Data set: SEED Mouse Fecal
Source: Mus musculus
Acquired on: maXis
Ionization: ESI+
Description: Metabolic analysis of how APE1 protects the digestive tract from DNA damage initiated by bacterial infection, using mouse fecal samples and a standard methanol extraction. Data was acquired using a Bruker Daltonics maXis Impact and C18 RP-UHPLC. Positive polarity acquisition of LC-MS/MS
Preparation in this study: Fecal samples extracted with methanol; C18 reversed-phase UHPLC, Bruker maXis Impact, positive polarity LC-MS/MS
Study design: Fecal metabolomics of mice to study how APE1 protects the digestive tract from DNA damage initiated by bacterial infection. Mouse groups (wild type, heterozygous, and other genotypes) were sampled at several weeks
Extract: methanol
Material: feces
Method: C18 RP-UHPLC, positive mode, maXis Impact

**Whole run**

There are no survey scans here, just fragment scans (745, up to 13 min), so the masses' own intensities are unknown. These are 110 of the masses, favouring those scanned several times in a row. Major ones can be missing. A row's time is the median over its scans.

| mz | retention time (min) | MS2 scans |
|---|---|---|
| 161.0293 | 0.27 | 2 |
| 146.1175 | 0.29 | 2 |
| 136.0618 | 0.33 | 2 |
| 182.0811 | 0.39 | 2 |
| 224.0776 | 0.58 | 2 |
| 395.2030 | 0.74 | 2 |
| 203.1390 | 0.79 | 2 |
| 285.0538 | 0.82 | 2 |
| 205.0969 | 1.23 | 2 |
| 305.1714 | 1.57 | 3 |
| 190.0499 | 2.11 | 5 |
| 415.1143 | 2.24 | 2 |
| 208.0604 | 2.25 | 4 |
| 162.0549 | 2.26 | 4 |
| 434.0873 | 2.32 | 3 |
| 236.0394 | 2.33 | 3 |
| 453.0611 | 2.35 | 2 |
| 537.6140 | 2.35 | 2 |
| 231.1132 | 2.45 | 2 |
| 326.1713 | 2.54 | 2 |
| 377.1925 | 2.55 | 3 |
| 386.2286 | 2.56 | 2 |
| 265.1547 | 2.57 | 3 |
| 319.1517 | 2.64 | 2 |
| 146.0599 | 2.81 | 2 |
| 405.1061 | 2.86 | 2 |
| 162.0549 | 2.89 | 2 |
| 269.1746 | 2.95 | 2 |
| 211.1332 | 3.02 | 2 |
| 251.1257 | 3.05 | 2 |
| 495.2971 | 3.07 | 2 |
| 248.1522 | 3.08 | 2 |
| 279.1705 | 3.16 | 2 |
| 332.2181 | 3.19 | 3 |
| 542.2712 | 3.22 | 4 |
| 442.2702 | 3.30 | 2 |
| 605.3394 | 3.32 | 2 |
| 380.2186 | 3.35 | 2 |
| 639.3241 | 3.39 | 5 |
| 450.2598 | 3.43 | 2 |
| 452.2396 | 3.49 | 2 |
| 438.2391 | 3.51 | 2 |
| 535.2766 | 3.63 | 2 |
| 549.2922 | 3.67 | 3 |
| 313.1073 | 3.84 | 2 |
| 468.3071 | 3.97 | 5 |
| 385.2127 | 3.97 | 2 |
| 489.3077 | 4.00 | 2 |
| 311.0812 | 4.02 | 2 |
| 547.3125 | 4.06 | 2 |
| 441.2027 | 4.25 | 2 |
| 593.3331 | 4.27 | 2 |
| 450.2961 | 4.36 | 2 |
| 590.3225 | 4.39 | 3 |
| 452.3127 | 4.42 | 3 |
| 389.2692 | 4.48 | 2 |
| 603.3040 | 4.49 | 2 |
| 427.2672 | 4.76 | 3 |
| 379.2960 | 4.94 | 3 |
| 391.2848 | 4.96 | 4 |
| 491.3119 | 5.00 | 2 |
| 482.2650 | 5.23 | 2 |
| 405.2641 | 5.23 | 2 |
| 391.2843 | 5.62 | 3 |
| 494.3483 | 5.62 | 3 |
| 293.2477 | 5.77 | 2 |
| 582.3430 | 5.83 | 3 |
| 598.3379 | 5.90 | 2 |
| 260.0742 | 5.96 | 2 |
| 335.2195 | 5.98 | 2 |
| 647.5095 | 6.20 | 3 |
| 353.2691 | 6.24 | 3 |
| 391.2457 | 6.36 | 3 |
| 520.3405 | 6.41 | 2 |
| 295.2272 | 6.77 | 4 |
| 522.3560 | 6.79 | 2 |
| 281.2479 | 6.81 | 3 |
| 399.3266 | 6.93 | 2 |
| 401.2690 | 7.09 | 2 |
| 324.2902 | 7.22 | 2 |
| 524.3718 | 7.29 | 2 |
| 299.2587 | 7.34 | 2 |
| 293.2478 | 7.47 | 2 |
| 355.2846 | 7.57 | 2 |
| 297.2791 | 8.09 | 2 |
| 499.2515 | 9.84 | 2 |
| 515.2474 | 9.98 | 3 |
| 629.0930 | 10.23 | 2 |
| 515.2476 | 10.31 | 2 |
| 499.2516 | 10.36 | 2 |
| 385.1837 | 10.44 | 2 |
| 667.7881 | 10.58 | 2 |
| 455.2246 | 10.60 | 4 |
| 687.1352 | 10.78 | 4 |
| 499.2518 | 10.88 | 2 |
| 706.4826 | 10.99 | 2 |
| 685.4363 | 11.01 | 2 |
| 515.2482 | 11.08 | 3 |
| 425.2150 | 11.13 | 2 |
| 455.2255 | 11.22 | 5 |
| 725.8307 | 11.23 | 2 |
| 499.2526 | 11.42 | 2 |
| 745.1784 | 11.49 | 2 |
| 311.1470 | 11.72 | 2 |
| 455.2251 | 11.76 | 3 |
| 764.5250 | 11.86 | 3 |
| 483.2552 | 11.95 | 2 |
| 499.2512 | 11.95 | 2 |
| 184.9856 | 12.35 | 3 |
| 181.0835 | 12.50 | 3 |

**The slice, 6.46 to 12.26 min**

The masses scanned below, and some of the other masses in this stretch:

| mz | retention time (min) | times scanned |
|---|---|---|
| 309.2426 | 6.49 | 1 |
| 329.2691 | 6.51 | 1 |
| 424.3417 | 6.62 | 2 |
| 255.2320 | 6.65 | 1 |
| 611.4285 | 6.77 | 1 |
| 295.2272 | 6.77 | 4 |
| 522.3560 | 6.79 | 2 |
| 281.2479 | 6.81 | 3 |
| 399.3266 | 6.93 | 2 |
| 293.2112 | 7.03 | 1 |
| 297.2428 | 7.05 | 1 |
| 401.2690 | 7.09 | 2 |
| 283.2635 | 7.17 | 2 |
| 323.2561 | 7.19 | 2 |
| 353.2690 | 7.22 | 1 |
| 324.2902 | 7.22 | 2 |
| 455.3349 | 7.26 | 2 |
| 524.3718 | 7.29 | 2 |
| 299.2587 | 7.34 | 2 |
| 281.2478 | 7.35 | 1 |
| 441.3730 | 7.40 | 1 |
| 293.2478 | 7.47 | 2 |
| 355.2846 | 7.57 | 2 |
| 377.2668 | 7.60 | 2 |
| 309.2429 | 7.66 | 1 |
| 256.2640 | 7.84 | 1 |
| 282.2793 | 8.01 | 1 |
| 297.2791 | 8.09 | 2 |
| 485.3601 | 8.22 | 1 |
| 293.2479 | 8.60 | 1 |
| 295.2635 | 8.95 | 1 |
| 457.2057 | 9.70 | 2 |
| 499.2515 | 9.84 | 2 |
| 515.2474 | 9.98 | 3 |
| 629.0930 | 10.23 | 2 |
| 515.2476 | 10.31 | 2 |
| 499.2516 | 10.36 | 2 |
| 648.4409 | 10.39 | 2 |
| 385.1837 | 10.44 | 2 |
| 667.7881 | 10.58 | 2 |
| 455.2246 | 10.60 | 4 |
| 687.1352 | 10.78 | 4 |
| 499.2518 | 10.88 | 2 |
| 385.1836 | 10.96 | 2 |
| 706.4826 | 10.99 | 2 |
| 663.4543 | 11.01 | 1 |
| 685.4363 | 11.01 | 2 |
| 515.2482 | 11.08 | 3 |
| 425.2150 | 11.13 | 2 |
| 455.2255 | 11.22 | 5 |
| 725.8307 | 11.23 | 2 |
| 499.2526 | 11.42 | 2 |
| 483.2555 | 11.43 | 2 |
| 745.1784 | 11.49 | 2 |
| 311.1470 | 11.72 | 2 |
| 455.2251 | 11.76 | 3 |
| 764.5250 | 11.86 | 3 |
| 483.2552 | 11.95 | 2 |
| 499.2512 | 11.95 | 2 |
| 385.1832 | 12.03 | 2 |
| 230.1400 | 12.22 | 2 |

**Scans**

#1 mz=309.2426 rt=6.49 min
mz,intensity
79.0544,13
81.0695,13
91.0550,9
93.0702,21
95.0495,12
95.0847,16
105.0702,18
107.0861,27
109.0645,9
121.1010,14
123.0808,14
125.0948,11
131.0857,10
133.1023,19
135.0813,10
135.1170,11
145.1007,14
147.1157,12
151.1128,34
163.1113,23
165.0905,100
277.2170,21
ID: Ion C19H33O3+, likely [M+H]+ of C19H32O3; structure open. Confidence 0.82.
Peak assignments: m/z 79.0544 C6H7+; m/z 81.0695 C6H9+; m/z 91.0550 C7H7+; m/z 93.0702 C7H9+; m/z 95.0495 C6H7O+; m/z 95.0847 C7H11+; m/z 105.0702 C8H9+; m/z 107.0861 C8H11+; m/z 109.0645 C7H9O+; m/z 121.1010 C9H13+ loss of C10H20O3; m/z 123.0808 C8H11O+ loss of C11H22O2; m/z 131.0857 C10H11+; m/z 135.0813 C9H11O+ loss of C10H22O2; m/z 135.1170 C10H15+ loss of C9H18O3; m/z 145.1007 C11H13+; m/z 151.1128 C10H15O+ loss of C9H18O2; m/z 163.1113 C11H15O+ loss of C8H18O2; m/z 165.0905 C10H13O2+ loss of C9H20O; m/z 277.2170 C18H29O2+ loss of CH4O

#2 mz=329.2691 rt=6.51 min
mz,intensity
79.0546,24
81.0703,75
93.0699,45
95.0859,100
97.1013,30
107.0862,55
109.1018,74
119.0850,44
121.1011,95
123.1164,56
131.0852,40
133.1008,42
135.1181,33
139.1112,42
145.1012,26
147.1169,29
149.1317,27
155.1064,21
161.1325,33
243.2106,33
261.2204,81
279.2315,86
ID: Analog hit: FA 18:1;O2 | [M+H]+ | delta +14.0157 | +CH2. Likely C19H36O4, observed as [M+H]+. The scaffold is a hypothesis.
Peak assignments: m/z 79.0546 C6H7+; m/z 81.0703 C6H9+; m/z 93.0699 C7H9+; m/z 95.0859 C7H11+; m/z 97.1013 C7H13+; m/z 107.0862 C8H11+; m/z 109.1018 C8H13+; m/z 119.0850 C9H11+; m/z 121.1011 C9H13+; m/z 123.1164 C9H15+; m/z 131.0852 C10H11+; m/z 133.1008 C10H13+; m/z 139.1112 C9H15O+ loss of C10H22O3; m/z 145.1012 C11H13+; m/z 147.1169 C11H15+; m/z 149.1317 C11H17+; m/z 161.1325 C12H17+; m/z 279.2315 C18H31O2+

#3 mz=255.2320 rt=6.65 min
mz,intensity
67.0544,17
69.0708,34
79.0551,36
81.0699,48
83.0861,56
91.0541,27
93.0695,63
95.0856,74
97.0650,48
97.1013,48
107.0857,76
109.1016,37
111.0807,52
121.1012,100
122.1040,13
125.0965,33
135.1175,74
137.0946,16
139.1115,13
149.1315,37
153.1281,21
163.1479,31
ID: The ion is C16H31O2+. Confidence 1.00. Likely class: Fatty Acyls.
Peak assignments: m/z 67.0544 C5H7+ loss of C11H24O2; m/z 69.0708 C5H9+ loss of C11H22O2; m/z 79.0551 C6H7+; m/z 81.0699 C6H9+ loss of C10H22O2; m/z 83.0861 C6H11+ loss of C10H20O2; m/z 91.0541 C7H7+; m/z 93.0695 C7H9+; m/z 95.0856 C7H11+ loss of C9H20O2; m/z 97.0650 C6H9O+ loss of C10H22O; m/z 97.1013 C7H13+ loss of C9H18O2; m/z 107.0857 C8H11+; m/z 109.1016 C8H13+ loss of C8H18O2; m/z 111.0807 C7H11O+ loss of C9H20O; m/z 121.1012 C9H13+; m/z 125.0965 C8H13O+ loss of C8H18O; m/z 135.1175 C10H15+; m/z 139.1115 C9H15O+ loss of C7H16O; m/z 153.1281 C10H17O+ loss of C6H14O

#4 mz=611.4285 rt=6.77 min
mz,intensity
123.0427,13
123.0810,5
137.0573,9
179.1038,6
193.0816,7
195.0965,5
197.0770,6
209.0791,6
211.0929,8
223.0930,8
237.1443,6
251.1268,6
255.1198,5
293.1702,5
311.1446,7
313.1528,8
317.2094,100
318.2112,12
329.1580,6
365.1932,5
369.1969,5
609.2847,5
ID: A weak lead: FA 18:3;O, C18H30O3, [2M+Na]+. Another ion of the same compound would help confirm this. Confidence 0.51.
Peak assignments: m/z 123.0427 C5H8NaO2+; m/z 123.0810 C8H11O+; m/z 137.0573 C6H10NaO2+; m/z 179.1038 C9H16NaO2+; m/z 209.0791 C9H14NaO4+; m/z 255.1198 C11H20NaO5+; m/z 317.2094 C18H30NaO3+; m/z 365.1932 C18H30NaO6+

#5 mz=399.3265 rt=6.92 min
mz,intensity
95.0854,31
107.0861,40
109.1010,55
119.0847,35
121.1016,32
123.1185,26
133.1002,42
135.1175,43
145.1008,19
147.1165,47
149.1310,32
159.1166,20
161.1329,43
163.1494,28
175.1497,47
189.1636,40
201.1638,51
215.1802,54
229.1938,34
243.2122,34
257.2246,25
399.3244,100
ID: The ion is C27H43O2+. Confidence 1.00.
Peak assignments: m/z 95.0854 C7H11+; m/z 107.0861 C8H11+; m/z 109.1010 C8H13+; m/z 119.0847 C9H11+; m/z 121.1016 C9H13+; m/z 135.1175 C10H15+; m/z 145.1008 C11H13+; m/z 147.1165 C11H15+; m/z 159.1166 C12H15+; m/z 161.1329 C12H17+; m/z 189.1636 C14H21+; m/z 201.1638 C15H21+ loss of C12H22O2; m/z 215.1802 C16H23+ loss of C11H20O2; m/z 399.3244 C27H43O2+ (precursor)

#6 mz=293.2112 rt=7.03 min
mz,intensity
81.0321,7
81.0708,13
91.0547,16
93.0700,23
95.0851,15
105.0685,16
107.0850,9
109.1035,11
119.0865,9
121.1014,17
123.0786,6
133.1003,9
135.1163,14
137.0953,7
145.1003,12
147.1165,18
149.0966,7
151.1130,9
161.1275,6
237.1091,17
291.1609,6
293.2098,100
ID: The ion is C18H29O3+. Confidence 0.99.
Peak assignments: m/z 81.0708 C6H9+; m/z 91.0547 C7H7+; m/z 93.0700 C7H9+; m/z 95.0851 C7H11+ loss of C11H18O3; m/z 107.0850 C8H11+ loss of C10H18O3; m/z 119.0865 C9H11+ loss of C9H18O3; m/z 121.1014 C9H13+ loss of C9H16O3; m/z 133.1003 C10H13+ loss of C8H16O3; m/z 135.1163 C10H15+ loss of C8H14O3; m/z 137.0953 C9H13O+ loss of C9H16O2; m/z 145.1003 C11H13+ loss of C7H16O3; m/z 147.1165 C11H15+ loss of C7H14O3; m/z 149.0966 C10H13O+ loss of C8H16O2; m/z 293.2098 C18H29O3+ (precursor)

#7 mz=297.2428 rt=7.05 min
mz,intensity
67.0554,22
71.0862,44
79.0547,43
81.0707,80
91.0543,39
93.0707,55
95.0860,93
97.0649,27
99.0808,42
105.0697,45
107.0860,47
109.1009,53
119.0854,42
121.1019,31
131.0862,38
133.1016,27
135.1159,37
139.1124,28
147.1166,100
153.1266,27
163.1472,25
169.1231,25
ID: The ion is C18H33O3+. Confidence 1.00.
Peak assignments: m/z 71.0862 C5H11+; m/z 79.0547 C6H7+; m/z 81.0707 C6H9+; m/z 91.0543 C7H7+; m/z 93.0707 C7H9+; m/z 95.0860 C7H11+; m/z 97.0649 C6H9O+; m/z 99.0808 C6H11O+ loss of C12H22O2; m/z 105.0697 C8H9+; m/z 107.0860 C8H11+ loss of C10H22O3; m/z 109.1009 C8H13+ loss of C10H20O3; m/z 119.0854 C9H11+; m/z 121.1019 C9H13+ loss of C9H20O3; m/z 131.0862 C10H11+; m/z 133.1016 C10H13+; m/z 139.1124 C9H15O+ loss of C9H18O2; m/z 147.1166 C11H15+; m/z 153.1266 C10H17O+ loss of C8H16O2; m/z 163.1472 C12H19+ loss of C6H14O3; m/z 169.1231 C10H17O2+ loss of C8H16O

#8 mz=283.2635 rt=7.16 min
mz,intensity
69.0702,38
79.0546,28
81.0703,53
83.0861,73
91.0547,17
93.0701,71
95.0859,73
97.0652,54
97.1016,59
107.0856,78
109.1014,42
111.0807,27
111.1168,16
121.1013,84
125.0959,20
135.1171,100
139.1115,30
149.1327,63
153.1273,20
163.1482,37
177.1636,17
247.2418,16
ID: The ion is C18H35O2+. Confidence 1.00.
Peak assignments: m/z 69.0702 C5H9+; m/z 79.0546 C6H7+; m/z 81.0703 C6H9+; m/z 83.0861 C6H11+; m/z 91.0547 C7H7+; m/z 93.0701 C7H9+; m/z 95.0859 C7H11+ loss of C11H24O2; m/z 97.0652 C6H9O+ loss of C12H26O; m/z 97.1016 C7H13+ loss of C11H22O2; m/z 107.0856 C8H11+; m/z 109.1014 C8H13+ loss of C10H22O2; m/z 111.0807 C7H11O+ loss of C11H24O; m/z 111.1168 C8H15+ loss of C10H20O2; m/z 121.1013 C9H13+; m/z 125.0959 C8H13O+ loss of C10H22O; m/z 135.1171 C10H15+; m/z 139.1115 C9H15O+ loss of C9H20O; m/z 149.1327 C11H17+; m/z 153.1273 C10H17O+ loss of C8H18O; m/z 247.2418 C18H31+ loss of 2 H2O

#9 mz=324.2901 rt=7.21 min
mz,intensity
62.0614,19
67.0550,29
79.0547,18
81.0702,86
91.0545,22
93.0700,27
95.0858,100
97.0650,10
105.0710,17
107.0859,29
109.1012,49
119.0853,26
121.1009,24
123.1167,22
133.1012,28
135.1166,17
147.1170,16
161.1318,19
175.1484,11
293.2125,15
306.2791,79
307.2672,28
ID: The ion is C20H38NO2+. Confidence 1.00.
Peak assignments: m/z 67.0550 C5H7+; m/z 79.0547 C6H7+; m/z 81.0702 C6H9+; m/z 91.0545 C7H7+; m/z 93.0700 C7H9+; m/z 95.0858 C7H11+; m/z 97.0650 C6H9O+; m/z 107.0859 C8H11+; m/z 109.1012 C8H13+; m/z 119.0853 C9H11+; m/z 121.1009 C9H13+; m/z 123.1167 C9H15+; m/z 133.1012 C10H13+; m/z 135.1166 C10H15+ loss of C10H23NO2; m/z 147.1170 C11H15+; m/z 161.1318 C12H17+; m/z 175.1484 C13H19+; m/z 306.2791 C20H36NO+ loss of H2O

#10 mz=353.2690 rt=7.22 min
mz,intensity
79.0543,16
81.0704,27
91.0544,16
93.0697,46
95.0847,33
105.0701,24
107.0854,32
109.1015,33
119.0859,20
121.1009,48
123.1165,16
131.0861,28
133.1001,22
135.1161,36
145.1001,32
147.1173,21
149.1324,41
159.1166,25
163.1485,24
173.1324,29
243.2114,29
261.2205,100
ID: Lipid MG 18:3 (C21H36O4, [M+H]+); chains and positions are not fixed. Confidence 0.91.
Peak assignments: m/z 79.0543 C6H7+; m/z 81.0704 C6H9+; m/z 91.0544 C7H7+; m/z 93.0697 C7H9+; m/z 95.0847 C7H11+; m/z 105.0701 C8H9+; m/z 107.0854 C8H11+; m/z 109.1015 C8H13+; m/z 119.0859 C9H11+; m/z 121.1009 C9H13+; m/z 123.1165 C9H15+; m/z 131.0861 C10H11+; m/z 135.1161 C10H15+; m/z 147.1173 C11H15+; m/z 149.1324 C11H17+; m/z 159.1166 C12H15+; m/z 163.1485 C12H19+ loss of C9H18O4; m/z 173.1324 C13H17+; m/z 243.2114 C18H27+; m/z 261.2205 C18H29O+ loss of C3H8O3

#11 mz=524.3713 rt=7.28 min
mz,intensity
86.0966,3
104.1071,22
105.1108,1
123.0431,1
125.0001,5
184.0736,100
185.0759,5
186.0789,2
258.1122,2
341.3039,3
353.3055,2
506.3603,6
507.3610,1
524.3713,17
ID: Level 3: LPC 18:0 | C26H54NO7P | [M+H]+. The spectrum gives chain length, not branching or attachment site.
Peak assignments: m/z 104.1071 C5H14NO+; m/z 125.0001 C2H6O4P+; m/z 184.0736 C5H15NO4P+; m/z 506.3603 C26H53NO6P+ loss of H2O; m/z 524.3713 C26H55NO7P+ (precursor)

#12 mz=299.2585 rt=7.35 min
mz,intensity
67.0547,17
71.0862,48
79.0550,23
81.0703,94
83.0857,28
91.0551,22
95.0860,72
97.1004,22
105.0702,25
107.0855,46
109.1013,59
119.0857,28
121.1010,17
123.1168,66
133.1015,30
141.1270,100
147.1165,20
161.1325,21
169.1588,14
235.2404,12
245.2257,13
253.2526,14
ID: Ion C18H35O3+, likely [M+H]+ of C18H34O3; structure open. Confidence 0.98.
Peak assignments: m/z 67.0547 C5H7+; m/z 71.0862 C5H11+; m/z 79.0550 C6H7+; m/z 81.0703 C6H9+; m/z 83.0857 C6H11+; m/z 91.0551 C7H7+; m/z 95.0860 C7H11+; m/z 97.1004 C7H13+; m/z 105.0702 C8H9+; m/z 107.0855 C8H11+; m/z 109.1013 C8H13+ loss of C10H22O3; m/z 119.0857 C9H11+; m/z 121.1010 C9H13+; m/z 123.1168 C9H15+ loss of C9H20O3; m/z 133.1015 C10H13+; m/z 141.1270 C9H17O+ loss of C9H18O2; m/z 147.1165 C11H15+; m/z 161.1325 C12H17+; m/z 169.1588 C11H21O+ loss of C7H14O2; m/z 245.2257 C18H29+ loss of 3 H2O; m/z 253.2526 C17H33O+ loss of CH2O2
Candidates for C18H34O3 [M+H]+, with the chance of each: 10-Oxooctadecanoic acid, CCCCCCCCC(=O)CCCCCCCCC(=O)O: 0.51; other: 0.49

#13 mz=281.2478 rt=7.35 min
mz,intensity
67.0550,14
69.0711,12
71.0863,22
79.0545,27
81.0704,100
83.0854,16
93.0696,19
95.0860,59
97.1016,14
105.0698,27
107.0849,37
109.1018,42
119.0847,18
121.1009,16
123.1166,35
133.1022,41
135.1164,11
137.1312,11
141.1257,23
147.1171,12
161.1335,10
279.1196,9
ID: Comes out with scan 12, and together they fit one molecule, C18H34O3, as [M+H]+ there and [M+H-H2O]+ here. So this ion is probably C18H33O2+.
Peak assignments: m/z 67.0550 C5H7+; m/z 71.0863 C5H11+; m/z 79.0545 C6H7+; m/z 81.0704 C6H9+; m/z 83.0854 C6H11+ loss of C12H22O2; m/z 93.0696 C7H9+ loss of C11H24O2; m/z 95.0860 C7H11+ loss of C11H22O2; m/z 97.1016 C7H13+ loss of C11H20O2; m/z 105.0698 C8H9+; m/z 107.0849 C8H11+ loss of C10H22O2; m/z 109.1018 C8H13+ loss of C10H20O2; m/z 119.0847 C9H11+; m/z 121.1009 C9H13+ loss of C9H20O2; m/z 123.1166 C9H15+ loss of C9H18O2; m/z 133.1022 C10H13+; m/z 135.1164 C10H15+ loss of C8H18O2; m/z 147.1171 C11H15+

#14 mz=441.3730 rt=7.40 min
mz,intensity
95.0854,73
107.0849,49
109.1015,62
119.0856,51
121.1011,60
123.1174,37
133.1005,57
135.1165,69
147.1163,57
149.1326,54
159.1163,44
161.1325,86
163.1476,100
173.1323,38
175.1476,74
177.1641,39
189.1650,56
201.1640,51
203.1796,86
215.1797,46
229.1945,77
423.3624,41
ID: The ion is C30H49O2+. Confidence 1.00.
Peak assignments: m/z 95.0854 C7H11+; m/z 107.0849 C8H11+; m/z 109.1015 C8H13+; m/z 119.0856 C9H11+; m/z 121.1011 C9H13+; m/z 123.1174 C9H15+; m/z 133.1005 C10H13+; m/z 135.1165 C10H15+; m/z 147.1163 C11H15+; m/z 149.1326 C11H17+; m/z 159.1163 C12H15+; m/z 161.1325 C12H17+; m/z 163.1476 C12H19+; m/z 173.1323 C13H17+; m/z 175.1476 C13H19+; m/z 177.1641 C13H21+; m/z 201.1640 C15H21+; m/z 203.1796 C15H23+; m/z 215.1797 C16H23+; m/z 229.1945 C17H25+; m/z 423.3624 C30H47O+ loss of H2O

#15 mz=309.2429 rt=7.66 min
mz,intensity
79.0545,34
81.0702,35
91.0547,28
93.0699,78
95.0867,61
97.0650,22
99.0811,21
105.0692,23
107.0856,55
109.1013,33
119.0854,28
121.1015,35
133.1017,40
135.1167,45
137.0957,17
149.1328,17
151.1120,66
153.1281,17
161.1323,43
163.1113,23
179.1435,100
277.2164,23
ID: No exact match. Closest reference: FA 18:3;O ([M+H]+ 295.2268), shifted by +14.0157 (+CH2). That gives C19H32O3 ([M+H]+). Likely change: one more CH2 (methylated form or homolog). The link is tentative.
Peak assignments: m/z 79.0545 C6H7+; m/z 81.0702 C6H9+; m/z 91.0547 C7H7+; m/z 93.0699 C7H9+; m/z 97.0650 C6H9O+; m/z 99.0811 C6H11O+; m/z 105.0692 C8H9+; m/z 107.0856 C8H11+; m/z 109.1013 C8H13+; m/z 119.0854 C9H11+ loss of C10H22O3; m/z 121.1015 C9H13+ loss of C10H20O3; m/z 133.1017 C10H13+ loss of C9H20O3; m/z 135.1167 C10H15+ loss of C9H18O3; m/z 137.0957 C9H13O+ loss of C10H20O2; m/z 149.1328 C11H17+ loss of C8H16O3; m/z 151.1120 C10H15O+ loss of C9H18O2; m/z 161.1323 C12H17+ loss of C7H16O3; m/z 163.1113 C11H15O+ loss of C8H18O2; m/z 179.1435 C12H19O+ loss of C7H14O2; m/z 277.2164 C18H29O2+ loss of CH4O

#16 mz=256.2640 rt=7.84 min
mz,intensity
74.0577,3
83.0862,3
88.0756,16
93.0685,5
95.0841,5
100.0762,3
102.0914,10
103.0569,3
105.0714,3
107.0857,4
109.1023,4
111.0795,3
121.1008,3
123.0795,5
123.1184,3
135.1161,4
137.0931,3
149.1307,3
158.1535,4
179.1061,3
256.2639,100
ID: Ion C16H34NO+, likely [M+H]+ of C16H33NO; structure open. Confidence 0.90.
Peak assignments: m/z 83.0862 C6H11+ loss of C10H23NO; m/z 88.0756 C4H10NO+ loss of C12H24; m/z 100.0762 C5H10NO+ loss of C11H24; m/z 102.0914 C5H12NO+ loss of C11H22; m/z 107.0857 C8H11+; m/z 111.0795 C7H11O+; m/z 121.1008 C9H13+; m/z 135.1161 C10H15+; m/z 158.1535 C9H20NO+ loss of C7H14; m/z 256.2639 C16H34NO+ (precursor)

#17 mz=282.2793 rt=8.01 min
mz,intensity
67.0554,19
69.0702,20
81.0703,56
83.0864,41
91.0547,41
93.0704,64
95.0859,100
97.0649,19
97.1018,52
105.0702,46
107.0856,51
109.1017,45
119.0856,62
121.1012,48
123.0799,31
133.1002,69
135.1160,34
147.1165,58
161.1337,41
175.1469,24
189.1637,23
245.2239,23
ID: The ion is C18H36NO+. Confidence 0.95.
Peak assignments: m/z 69.0702 C5H9+; m/z 81.0703 C6H9+; m/z 83.0864 C6H11+ loss of C12H25NO; m/z 91.0547 C7H7+; m/z 93.0704 C7H9+; m/z 95.0859 C7H11+ loss of C11H25NO; m/z 97.0649 C6H9O+ loss of C12H27N; m/z 97.1018 C7H13+ loss of C11H23NO; m/z 105.0702 C8H9+; m/z 107.0856 C8H11+; m/z 109.1017 C8H13+ loss of C10H23NO; m/z 119.0856 C9H11+; m/z 121.1012 C9H13+; m/z 123.0799 C8H11O+; m/z 135.1160 C10H15+; m/z 147.1165 C11H15+

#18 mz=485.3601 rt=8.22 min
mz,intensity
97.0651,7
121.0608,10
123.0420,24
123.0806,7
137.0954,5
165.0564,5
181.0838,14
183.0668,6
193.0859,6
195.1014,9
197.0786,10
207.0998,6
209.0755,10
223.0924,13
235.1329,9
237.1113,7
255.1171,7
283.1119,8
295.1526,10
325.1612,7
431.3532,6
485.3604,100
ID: Ion C29H50NaO4+, likely [M+Na]+ of C29H50O4; structure open. Another ion of the same compound would help confirm this. Confidence 0.90.
Peak assignments: m/z 97.0651 C6H9O+; m/z 123.0420 C5H8NaO2+; m/z 123.0806 C8H11O+; m/z 137.0954 C9H13O+; m/z 181.0838 C8H14NaO3+; m/z 193.0859 C11H13O3+; m/z 195.1014 C11H15O3+; m/z 197.0786 C8H14NaO4+; m/z 207.0998 C10H16NaO3+; m/z 235.1329 C14H19O3+; m/z 237.1113 C13H17O4+; m/z 431.3532 C28H47O3+ loss of CH3NaO; m/z 485.3604 C29H50NaO4+ (precursor)

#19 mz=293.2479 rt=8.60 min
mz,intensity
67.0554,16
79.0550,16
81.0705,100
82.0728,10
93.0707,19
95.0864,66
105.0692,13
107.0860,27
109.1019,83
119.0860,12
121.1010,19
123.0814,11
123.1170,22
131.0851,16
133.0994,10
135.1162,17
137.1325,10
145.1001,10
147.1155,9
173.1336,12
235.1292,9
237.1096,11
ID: Ion C19H33O2+, likely [M+H]+ of C19H32O2; structure open. Confidence 0.91. Likely class: Fatty Acyls.
Peak assignments: m/z 79.0550 C6H7+; m/z 81.0705 C6H9+; m/z 93.0707 C7H9+; m/z 95.0864 C7H11+ loss of C12H22O2; m/z 105.0692 C8H9+ loss of C11H24O2; m/z 107.0860 C8H11+ loss of C11H22O2; m/z 109.1019 C8H13+ loss of C11H20O2; m/z 119.0860 C9H11+ loss of C10H22O2; m/z 121.1010 C9H13+ loss of C10H20O2; m/z 123.0814 C8H11O+ loss of C11H22O; m/z 123.1170 C9H15+ loss of C10H18O2; m/z 131.0851 C10H11+; m/z 135.1162 C10H15+ loss of C9H18O2; m/z 137.1325 C10H17+ loss of C9H16O2

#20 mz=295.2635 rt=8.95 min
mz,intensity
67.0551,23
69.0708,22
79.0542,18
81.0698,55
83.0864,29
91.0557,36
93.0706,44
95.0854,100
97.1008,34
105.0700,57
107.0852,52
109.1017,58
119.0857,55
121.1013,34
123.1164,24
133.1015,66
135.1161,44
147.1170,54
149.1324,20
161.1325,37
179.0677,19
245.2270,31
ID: The ion is C19H35O2+. Confidence 1.00.
Peak assignments: m/z 67.0551 C5H7+; m/z 69.0708 C5H9+; m/z 79.0542 C6H7+; m/z 81.0698 C6H9+; m/z 83.0864 C6H11+; m/z 93.0706 C7H9+; m/z 95.0854 C7H11+; m/z 97.1008 C7H13+ loss of C12H22O2; m/z 105.0700 C8H9+; m/z 107.0852 C8H11+ loss of C11H24O2; m/z 109.1017 C8H13+ loss of C11H22O2; m/z 119.0857 C9H11+; m/z 121.1013 C9H13+ loss of C10H22O2; m/z 123.1164 C9H15+ loss of C10H20O2; m/z 133.1015 C10H13+; m/z 135.1161 C10H15+ loss of C9H20O2; m/z 147.1170 C11H15+; m/z 149.1324 C11H17+ loss of C8H18O2; m/z 161.1325 C12H17+; m/z 245.2270 C18H29+

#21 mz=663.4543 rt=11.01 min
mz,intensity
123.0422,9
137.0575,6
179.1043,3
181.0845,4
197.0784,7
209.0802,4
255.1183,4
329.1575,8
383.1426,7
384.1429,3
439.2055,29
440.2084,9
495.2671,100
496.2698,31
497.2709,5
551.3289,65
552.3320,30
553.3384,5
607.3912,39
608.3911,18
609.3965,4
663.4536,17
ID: Tris(2,4-di-tert-butylphenyl)phosphate, C42H63O4P, [M+H]+, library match (level 2). SMILES CC(C)(C)c1ccc(OP(=O)(Oc2ccc(C(C)(C)C)cc2C(C)(C)C)Oc2ccc(C(C)(C)C)cc2C(C)(C)C)c(C(C)(C)C)c1.
Peak assignments: m/z 495.2671 C30H40O4P+ loss of C12H24; m/z 551.3289 C34H48O4P+ loss of C8H16; m/z 607.3912 C38H56O4P+ loss of C4H8; m/z 663.4536 C42H64O4P+ (precursor)

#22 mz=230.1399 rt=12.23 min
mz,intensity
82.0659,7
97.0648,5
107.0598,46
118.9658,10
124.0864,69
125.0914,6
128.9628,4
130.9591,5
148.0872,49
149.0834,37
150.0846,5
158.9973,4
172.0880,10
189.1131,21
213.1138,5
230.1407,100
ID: The ion is C12H16N5+. Confidence 1.00. Likely class: Diazines.
Peak assignments: m/z 82.0659 C5H8N+ loss of C7H8N4; m/z 107.0598 C6H7N2+ loss of C6H9N3; m/z 124.0864 C6H10N3+ loss of C6H6N2; m/z 148.0872 C8H10N3+ loss of C4H6N2; m/z 189.1131 C10H13N4+ loss of C2H3N; m/z 213.1138 C12H13N4+ loss of NH3; m/z 230.1407 C12H16N5+ (precursor)

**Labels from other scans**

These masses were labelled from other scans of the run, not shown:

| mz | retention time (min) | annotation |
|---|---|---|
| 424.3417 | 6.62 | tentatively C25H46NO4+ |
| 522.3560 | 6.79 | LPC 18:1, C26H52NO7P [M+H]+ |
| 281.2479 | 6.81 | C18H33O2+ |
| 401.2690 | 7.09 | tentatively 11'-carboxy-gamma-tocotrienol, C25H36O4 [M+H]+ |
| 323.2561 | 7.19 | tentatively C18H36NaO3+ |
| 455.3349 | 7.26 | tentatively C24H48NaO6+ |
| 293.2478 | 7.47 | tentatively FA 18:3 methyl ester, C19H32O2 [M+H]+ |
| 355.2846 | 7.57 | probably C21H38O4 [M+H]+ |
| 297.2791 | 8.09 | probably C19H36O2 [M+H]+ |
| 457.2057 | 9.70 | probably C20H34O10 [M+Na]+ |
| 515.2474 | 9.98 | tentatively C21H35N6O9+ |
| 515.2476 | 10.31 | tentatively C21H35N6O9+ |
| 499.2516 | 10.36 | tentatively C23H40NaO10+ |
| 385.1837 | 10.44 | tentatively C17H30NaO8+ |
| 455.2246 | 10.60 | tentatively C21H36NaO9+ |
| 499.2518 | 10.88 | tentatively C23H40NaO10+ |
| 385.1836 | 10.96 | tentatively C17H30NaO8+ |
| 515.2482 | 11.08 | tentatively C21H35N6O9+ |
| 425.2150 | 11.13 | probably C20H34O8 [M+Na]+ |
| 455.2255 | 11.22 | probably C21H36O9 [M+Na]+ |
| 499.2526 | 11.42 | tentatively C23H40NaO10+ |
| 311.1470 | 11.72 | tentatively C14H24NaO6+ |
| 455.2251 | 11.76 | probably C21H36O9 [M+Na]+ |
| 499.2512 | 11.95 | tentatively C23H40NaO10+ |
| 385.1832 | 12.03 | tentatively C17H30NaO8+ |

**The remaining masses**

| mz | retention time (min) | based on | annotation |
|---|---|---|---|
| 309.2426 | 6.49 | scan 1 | probably C19H32O3 [M+H]+ |
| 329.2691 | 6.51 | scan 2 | probably C19H36O4 [M+H]+ |
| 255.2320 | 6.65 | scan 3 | C16H31O2+ |
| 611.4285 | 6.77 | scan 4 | tentatively FA 18:3;O, C18H30O3 [2M+Na]+ |
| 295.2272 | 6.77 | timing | probably [M+H]+ of the molecule that gives 611.4285 (tentatively FA 18:3;O) |
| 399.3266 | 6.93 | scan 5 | C27H43O2+ |
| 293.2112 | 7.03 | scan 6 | C18H29O3+ |
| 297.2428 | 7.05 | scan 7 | C18H33O3+ |
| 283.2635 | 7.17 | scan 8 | C18H35O2+ |
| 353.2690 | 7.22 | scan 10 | MG 18:3, C21H36O4 [M+H]+ |
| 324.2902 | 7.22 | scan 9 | C20H38NO2+ |
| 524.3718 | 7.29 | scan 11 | LPC 18:0, C26H54NO7P [M+H]+ |
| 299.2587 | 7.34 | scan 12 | probably C18H34O3 [M+H]+ |
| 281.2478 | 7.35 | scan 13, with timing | probably [M+H-H2O]+ of the molecule that gives 299.2587 (C18H34O3) |
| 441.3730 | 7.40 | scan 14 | C30H49O2+ |
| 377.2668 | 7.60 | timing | probably [M+Na]+ of the molecule that gives 355.2846 (C21H38O4) |
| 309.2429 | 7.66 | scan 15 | probably C19H32O3 [M+H]+ |
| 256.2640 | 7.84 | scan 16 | probably C16H33NO [M+H]+ |
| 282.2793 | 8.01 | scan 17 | C18H36NO+ |
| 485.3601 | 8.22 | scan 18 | probably C29H50O4 [M+Na]+ |
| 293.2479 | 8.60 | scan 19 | probably C19H32O2 [M+H]+ |
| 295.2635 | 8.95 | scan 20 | C19H35O2+ |
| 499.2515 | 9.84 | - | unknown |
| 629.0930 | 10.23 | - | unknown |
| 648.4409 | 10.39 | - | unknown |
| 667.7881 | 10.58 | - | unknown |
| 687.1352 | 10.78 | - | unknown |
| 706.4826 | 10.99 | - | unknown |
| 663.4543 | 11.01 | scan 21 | putatively Tris(2,4-di-tert-butylphenyl)phosphate, C42H63O4P [M+H]+, usually a lab contaminant |
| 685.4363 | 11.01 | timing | probably [M+Na]+ of the molecule that gives 663.4543 (putatively Tris(2,4-di-tert-butylphenyl)phosphate), usually a lab contaminant |
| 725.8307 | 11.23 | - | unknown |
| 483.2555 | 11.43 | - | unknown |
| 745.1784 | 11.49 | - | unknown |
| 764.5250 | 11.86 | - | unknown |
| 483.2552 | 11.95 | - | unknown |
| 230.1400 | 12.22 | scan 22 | C12H16N5+ |

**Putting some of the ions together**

- At 6.77 min, 2 masses probably come from one molecule, tentatively FA 18:3;O (C18H30O3): 611.4285 [2M+Na]+ and 295.2272 [M+H]+.
- At 7.34 min, 2 masses probably come from one molecule, C18H34O3: 299.2587 [M+H]+ and 281.2478 [M+H-H2O]+.
- At 7.57 min, 2 masses probably come from one molecule, C21H38O4: 355.2846 [M+H]+ and 377.2668 [M+Na]+.
- At 11.01 min, 2 masses probably come from one molecule, putatively Tris(2,4-di-tert-butylphenyl)phosphate (C42H63O4P), usually a lab contaminant: 663.4543 [M+H]+ and 685.4363 [M+Na]+.